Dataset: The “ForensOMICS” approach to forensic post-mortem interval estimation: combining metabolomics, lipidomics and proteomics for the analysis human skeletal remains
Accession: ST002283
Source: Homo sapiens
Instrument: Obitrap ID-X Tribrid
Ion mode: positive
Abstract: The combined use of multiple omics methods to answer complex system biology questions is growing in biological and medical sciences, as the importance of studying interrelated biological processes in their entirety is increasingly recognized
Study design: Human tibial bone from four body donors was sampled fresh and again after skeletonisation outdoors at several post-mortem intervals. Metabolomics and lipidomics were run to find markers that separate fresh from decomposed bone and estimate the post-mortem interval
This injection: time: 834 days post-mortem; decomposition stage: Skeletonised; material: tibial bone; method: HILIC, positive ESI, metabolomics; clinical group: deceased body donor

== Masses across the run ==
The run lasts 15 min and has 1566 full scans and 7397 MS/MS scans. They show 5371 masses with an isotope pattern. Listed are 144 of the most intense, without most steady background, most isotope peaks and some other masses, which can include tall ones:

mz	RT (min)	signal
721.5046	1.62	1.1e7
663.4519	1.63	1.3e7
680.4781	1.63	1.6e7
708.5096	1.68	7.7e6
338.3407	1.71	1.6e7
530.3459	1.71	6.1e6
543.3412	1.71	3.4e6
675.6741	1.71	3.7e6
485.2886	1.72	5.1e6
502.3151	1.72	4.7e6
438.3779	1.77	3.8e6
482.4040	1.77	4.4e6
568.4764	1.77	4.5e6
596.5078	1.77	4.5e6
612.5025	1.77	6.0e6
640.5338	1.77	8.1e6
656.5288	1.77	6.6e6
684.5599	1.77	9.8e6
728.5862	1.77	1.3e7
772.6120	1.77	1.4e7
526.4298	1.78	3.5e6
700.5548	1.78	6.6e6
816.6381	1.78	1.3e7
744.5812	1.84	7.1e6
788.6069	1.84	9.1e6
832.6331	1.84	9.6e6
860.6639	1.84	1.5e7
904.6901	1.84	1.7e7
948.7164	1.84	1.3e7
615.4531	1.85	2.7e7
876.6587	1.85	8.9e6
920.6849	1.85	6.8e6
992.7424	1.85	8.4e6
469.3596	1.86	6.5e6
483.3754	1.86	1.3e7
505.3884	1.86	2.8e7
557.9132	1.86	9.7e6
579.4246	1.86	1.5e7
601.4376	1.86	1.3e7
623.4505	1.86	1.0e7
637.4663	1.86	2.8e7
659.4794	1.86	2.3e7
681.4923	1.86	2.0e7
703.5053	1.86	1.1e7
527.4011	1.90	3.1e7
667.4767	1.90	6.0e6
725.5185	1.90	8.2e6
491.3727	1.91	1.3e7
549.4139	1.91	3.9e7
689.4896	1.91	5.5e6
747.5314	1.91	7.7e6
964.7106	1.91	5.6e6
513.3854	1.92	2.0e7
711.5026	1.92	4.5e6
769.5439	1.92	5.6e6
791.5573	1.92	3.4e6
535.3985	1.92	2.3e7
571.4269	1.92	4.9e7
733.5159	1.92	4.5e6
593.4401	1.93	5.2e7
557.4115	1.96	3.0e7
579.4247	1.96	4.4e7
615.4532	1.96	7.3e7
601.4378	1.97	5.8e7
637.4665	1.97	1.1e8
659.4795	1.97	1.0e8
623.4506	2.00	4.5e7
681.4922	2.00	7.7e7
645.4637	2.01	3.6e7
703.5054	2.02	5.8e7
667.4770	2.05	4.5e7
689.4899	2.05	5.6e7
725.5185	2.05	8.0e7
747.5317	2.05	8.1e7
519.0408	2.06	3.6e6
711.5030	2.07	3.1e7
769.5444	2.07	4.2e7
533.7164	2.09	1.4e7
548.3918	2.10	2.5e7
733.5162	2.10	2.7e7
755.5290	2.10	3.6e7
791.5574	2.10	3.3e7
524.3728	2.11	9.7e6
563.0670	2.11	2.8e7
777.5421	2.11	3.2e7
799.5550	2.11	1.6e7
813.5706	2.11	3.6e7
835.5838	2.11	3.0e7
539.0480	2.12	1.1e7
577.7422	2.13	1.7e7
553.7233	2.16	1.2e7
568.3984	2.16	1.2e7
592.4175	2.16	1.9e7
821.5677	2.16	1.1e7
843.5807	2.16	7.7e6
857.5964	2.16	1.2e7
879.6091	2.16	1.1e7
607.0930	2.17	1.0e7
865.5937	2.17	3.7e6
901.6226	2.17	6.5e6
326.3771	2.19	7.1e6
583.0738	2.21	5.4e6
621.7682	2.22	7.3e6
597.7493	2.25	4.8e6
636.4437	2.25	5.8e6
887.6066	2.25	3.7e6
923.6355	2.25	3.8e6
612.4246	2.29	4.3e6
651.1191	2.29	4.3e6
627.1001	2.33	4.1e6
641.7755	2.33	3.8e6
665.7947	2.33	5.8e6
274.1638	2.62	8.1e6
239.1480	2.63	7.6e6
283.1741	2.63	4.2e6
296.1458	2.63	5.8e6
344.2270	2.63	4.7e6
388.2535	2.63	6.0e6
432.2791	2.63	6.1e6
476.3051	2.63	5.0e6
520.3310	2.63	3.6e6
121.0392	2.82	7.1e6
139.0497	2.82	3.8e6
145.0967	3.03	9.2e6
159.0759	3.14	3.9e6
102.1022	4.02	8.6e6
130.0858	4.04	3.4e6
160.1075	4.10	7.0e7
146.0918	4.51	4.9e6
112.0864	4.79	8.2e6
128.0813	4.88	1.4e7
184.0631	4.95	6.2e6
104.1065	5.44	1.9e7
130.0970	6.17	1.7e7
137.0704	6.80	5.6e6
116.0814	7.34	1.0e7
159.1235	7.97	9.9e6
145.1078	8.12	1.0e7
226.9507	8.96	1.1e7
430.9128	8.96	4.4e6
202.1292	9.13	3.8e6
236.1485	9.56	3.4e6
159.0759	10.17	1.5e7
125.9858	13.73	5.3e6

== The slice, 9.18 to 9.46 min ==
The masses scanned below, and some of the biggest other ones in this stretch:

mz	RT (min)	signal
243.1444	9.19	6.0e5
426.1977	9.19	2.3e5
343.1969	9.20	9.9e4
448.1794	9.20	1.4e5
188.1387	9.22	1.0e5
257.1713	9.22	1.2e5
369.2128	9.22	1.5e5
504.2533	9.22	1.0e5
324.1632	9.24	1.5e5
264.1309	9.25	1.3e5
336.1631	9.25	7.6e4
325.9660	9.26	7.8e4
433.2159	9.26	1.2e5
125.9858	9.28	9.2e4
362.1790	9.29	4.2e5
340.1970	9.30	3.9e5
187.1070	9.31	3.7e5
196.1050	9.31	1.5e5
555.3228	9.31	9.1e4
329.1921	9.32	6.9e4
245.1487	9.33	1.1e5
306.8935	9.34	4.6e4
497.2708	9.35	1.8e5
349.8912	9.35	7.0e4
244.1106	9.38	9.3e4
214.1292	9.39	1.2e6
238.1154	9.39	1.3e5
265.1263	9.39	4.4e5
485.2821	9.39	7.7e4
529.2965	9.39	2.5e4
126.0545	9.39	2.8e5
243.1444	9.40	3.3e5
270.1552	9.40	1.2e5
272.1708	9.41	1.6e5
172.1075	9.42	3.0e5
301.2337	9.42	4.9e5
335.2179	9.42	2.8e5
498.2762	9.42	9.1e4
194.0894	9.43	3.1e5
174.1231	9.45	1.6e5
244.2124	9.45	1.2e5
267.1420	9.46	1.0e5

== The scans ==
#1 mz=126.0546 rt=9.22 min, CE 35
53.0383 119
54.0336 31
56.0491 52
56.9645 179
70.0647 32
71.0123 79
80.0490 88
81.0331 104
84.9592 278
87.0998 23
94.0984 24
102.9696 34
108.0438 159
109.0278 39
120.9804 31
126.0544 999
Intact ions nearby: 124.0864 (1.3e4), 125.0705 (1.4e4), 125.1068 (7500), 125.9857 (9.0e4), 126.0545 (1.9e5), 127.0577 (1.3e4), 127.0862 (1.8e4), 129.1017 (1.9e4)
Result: The ion is C6H8NO2+. Possibly formed in the source. Estimated probability 0.98.
Peak assignments:
126.0544: precursor
109.0278: C6H5O2+
108.0438: C6H6NO+
81.0331: C5H5O+
80.0490: C5H6N+
71.0123: C3H3O2+
70.0647: C4H8N+
56.0491: C3H6N+
54.0336: C3H4N+
53.0383: C4H5+

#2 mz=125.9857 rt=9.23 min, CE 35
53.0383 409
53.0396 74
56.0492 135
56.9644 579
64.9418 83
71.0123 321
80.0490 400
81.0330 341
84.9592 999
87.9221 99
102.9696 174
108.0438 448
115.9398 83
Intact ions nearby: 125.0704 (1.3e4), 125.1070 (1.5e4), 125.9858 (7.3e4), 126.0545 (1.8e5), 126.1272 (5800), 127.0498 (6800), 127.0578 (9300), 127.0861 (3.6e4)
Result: Not annotated. The spectrum may be mixed.

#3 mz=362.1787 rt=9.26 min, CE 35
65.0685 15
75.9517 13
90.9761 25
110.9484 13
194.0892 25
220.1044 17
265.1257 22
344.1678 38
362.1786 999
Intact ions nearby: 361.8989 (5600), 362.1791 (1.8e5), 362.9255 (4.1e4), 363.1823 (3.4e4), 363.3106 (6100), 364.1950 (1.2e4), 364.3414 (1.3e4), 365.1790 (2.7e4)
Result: Ion formula probably C15H25N5NaO4+. A better scan would help confirm this. Estimated probability 0.72.
Peak assignments:
362.1786: precursor
344.1678: C15H23N5NaO3+
265.1257: C10H18N4NaO3+
220.1044: C9H15N3NaO2+
194.0892: C7H13N3NaO2+
Possible structures for C15H25N5O4 [M+Na]+ (probability):
CC(NC(=O)C1CCCN1)C(=O)N1CCCC1C(=O)NCC(N)=O (in silico) 12%
not listed 88%

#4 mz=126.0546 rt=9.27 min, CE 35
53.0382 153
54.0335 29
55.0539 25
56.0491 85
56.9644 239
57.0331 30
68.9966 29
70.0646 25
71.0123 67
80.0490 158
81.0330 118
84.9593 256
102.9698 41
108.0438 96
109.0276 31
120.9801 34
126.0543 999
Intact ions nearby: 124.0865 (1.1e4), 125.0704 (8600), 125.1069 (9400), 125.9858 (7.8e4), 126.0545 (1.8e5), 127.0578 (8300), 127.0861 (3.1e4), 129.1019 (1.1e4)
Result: The ion is C6H8NO2+. Possibly formed in the source. Estimated probability 0.98.
Peak assignments:
126.0543: precursor
109.0276: C6H5O2+
108.0438: C6H6NO+
81.0330: C5H5O+
80.0490: C5H6N+
71.0123: C3H3O2+
70.0646: C4H8N+
68.9966: C3HO2+
57.0331: C3H5O+
56.0491: C3H6N+
55.0539: C4H7+
54.0335: C3H4N+
53.0382: C4H5+

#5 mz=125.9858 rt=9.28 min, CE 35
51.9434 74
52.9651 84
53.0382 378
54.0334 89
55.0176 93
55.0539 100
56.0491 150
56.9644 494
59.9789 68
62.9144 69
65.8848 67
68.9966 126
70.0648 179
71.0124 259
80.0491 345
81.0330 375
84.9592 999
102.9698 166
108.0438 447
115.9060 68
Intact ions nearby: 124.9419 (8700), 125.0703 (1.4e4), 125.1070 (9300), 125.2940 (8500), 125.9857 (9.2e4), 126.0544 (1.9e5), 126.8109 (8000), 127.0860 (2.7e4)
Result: Not annotated. The spectrum may be mixed.

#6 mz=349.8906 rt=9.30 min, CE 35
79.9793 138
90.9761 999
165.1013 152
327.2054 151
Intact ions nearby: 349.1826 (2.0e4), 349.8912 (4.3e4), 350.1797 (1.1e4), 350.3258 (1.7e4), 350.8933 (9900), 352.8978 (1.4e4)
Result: Reads as inorganic or metal-containing ion. Estimated probability 0.65.

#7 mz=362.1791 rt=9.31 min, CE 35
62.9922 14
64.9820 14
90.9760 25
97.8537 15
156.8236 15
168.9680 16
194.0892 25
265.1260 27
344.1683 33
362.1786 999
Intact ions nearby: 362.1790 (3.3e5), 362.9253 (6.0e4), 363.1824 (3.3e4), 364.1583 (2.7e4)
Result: Ion formula probably C15H25N5NaO4+. A better scan would help confirm this.

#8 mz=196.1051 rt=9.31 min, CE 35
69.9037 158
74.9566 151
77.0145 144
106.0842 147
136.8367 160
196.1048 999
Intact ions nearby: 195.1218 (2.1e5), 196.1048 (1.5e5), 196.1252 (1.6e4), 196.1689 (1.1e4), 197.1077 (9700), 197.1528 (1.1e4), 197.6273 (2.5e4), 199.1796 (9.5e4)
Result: The ion is C7H15N3NaO2+. Another ion of the same compound would help confirm this.

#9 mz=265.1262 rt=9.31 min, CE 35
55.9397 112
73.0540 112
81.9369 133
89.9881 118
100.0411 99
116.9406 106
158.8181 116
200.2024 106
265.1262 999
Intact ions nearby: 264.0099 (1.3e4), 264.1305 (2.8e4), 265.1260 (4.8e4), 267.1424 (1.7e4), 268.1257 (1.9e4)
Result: The ion is C10H18N4NaO3+. Another ion of the same compound would help confirm this.

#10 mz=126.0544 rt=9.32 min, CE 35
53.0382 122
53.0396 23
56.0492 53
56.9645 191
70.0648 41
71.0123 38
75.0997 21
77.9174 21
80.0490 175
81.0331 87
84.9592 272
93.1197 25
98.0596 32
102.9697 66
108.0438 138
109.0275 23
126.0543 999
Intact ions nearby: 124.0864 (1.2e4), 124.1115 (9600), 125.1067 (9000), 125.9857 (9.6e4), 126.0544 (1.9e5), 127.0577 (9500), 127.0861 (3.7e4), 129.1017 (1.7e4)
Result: C6H8NO2+; most likely C6H7NO2 as [M+H]+. No structure assigned. Estimated probability 0.79.
Peak assignments:
126.0543: precursor
109.0275: C6H5O2+
108.0438: C6H6NO+
98.0596: C5H8NO+
81.0331: C5H5O+
80.0490: C5H6N+
71.0123: C3H3O2+
70.0648: C4H8N+
56.0492: C3H6N+
53.0382: C4H5+
Possible structures for C6H7NO2 [M+H]+ (probability):
7-methyl-4H-1,4-oxazepin-5-one, CC1=CC(=O)NC=CO1 9%
2-methyl-4H-1,4-oxazepin-5-one, CC1=CNC(=O)C=CO1 6%
Cc1occc(=O)c1N (in silico) 4%
2-methyl-1,4-oxazepin-6-ol, CC1=CN=CC(O)=CO1 3%
Cc1c(N)occc1=O (in silico) 3%
not listed 75%

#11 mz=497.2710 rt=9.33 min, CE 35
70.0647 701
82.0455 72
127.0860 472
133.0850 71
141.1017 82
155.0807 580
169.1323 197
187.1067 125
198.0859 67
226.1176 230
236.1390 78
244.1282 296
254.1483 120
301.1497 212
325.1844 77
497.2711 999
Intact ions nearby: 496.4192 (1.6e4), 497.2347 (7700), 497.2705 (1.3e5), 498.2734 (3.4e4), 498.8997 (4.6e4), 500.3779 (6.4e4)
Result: C22H37N6O7+; most likely C22H36N6O7 as [M+H]+. No structure assigned. Estimated probability 0.79. Class: Polypeptides.
Peak assignments:
497.2711: precursor
325.1844: C15H25N4O4+
301.1497: C12H21N4O5+
254.1483: C12H20N3O3+
244.1282: C10H18N3O4+
236.1390: C12H18N3O2+
226.1176: C10H16N3O3+
198.0859: C8H12N3O3+
187.1067: C8H15N2O3+
169.1323: C9H17N2O+
155.0807: C7H11N2O2+
141.1017: C7H13N2O+
133.0850: C6H13O3+
127.0860: C6H11N2O+
70.0647: C4H8N+

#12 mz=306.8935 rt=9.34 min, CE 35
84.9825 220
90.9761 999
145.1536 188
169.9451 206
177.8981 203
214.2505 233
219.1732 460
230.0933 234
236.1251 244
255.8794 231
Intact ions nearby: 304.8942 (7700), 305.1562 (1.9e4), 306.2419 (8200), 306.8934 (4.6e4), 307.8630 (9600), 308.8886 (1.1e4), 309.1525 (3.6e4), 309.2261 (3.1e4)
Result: Reads as inorganic or metal-containing ion. A better scan would help confirm this. Estimated probability 0.78.

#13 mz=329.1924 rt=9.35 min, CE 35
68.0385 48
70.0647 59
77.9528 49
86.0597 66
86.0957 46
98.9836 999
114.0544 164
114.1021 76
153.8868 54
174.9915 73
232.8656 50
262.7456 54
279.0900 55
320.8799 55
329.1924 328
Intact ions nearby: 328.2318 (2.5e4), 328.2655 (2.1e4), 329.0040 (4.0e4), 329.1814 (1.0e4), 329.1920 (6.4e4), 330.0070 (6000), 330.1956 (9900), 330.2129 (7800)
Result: Unknown.

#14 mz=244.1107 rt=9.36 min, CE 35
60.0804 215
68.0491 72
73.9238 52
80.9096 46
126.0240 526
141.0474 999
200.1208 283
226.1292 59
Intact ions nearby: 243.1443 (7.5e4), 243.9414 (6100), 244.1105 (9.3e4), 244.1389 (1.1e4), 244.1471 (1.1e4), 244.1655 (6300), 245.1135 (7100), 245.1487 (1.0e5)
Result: [M+H]+ of C10H17N3O2S, probably S-methyl-ergothioneine, CSc1ncc(CC(C(=O)[O-])[N+](C)(C)C)[nH]1. Estimated probability 0.81. Class: Carboxylic acids and derivatives.
Peak assignments:
200.1208: C9H18N3S+
141.0474: C6H9N2S+
126.0240: C5H6N2S+•
68.0491: C4H6N+
60.0804: C3H10N+ protonated trimethylamine
Possible structures for C10H17N3O2S [M+H]+ (probability):
S-methyl-ergothioneine, CSc1ncc(CC(C(=O)[O-])[N+](C)(C)C)[nH]1 81%
not listed 19%

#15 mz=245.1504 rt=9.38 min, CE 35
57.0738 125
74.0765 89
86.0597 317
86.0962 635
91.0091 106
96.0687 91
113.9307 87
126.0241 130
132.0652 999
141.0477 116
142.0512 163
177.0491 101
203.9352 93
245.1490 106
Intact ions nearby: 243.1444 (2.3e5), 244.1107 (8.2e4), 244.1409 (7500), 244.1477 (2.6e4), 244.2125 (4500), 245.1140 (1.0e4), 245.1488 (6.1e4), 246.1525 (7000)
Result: Unknown.

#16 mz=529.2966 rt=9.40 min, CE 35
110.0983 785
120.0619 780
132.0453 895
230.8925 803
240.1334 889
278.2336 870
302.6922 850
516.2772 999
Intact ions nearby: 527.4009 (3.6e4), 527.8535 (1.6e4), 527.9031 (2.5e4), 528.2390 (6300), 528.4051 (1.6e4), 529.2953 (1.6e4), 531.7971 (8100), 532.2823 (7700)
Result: Ion formula probably C23H41N6O8+. A better scan would help confirm this. Some main peaks are unassigned, so the spectrum may be mixed.

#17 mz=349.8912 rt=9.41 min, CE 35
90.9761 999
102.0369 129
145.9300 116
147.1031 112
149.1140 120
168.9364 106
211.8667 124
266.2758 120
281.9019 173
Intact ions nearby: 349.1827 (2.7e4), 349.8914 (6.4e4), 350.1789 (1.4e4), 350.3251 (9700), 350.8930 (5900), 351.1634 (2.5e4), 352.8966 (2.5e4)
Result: Reads as inorganic or metal-containing ion. Estimated probability 0.65.

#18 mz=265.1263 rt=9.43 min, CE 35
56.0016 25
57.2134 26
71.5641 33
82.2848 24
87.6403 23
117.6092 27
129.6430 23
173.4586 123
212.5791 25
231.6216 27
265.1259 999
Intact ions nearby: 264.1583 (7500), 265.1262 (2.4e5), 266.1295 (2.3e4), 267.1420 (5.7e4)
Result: Ion formula probably C10H18N4NaO3+. Another ion of the same compound would help confirm this.

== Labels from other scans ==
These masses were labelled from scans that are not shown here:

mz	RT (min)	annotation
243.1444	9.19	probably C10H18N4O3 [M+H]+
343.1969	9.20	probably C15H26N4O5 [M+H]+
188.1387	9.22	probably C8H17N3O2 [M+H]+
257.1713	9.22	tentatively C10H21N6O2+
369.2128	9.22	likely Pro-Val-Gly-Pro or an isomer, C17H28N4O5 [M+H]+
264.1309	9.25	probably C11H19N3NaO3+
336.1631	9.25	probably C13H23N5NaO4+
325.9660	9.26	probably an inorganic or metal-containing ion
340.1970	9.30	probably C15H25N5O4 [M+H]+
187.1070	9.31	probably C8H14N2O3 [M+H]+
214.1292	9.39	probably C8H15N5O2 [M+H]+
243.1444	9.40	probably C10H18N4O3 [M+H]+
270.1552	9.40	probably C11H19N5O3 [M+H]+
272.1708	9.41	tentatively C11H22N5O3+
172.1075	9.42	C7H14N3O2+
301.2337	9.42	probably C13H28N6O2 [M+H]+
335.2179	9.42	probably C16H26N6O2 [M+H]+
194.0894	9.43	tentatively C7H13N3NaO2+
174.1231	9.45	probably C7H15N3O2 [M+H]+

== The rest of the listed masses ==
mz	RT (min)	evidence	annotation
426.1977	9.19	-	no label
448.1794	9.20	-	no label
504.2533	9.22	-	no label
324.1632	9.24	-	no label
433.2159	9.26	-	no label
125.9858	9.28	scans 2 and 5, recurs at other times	no label (perhaps background, or a peak's tail)
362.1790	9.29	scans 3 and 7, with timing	probably [M+Na]+ of the molecule that gives 340.1970 (C15H25N5O4)
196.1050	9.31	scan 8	probably C7H15N3NaO2+
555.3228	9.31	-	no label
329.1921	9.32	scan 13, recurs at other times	no label (perhaps background, or a peak's tail)
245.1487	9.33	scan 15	no label
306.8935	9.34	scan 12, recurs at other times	probably an inorganic or metal-containing ion (perhaps background, or a peak's tail)
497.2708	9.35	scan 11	probably C22H36N6O7 [M+H]+
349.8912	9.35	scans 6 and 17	probably an inorganic or metal-containing ion
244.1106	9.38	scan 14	likely S-methyl-ergothioneine, C10H17N3O2S [M+H]+
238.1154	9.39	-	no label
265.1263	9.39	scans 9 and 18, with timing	probably [M+Na]+ of the molecule that gives 243.1444 (C10H18N4O3)
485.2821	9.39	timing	probably [2M+H]+ of the molecule that gives 243.1444 (C10H18N4O3)
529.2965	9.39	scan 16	tentatively C23H41N6O8+ (the spectrum may be mixed)
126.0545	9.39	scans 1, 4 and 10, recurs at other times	probably C6H7NO2 [M+H]+ (perhaps background, or a peak's tail)
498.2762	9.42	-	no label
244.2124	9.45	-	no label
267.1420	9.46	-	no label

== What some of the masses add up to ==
- At 9.30 min, 2 masses probably come from one molecule, C15H25N5O4: 340.1970 [M+H]+ and 362.1790 [M+Na]+.
- At 9.40 min, 3 masses probably come from one molecule, C10H18N4O3: 243.1444 [M+H]+, 265.1263 [M+Na]+ and 485.2821 [2M+H]+.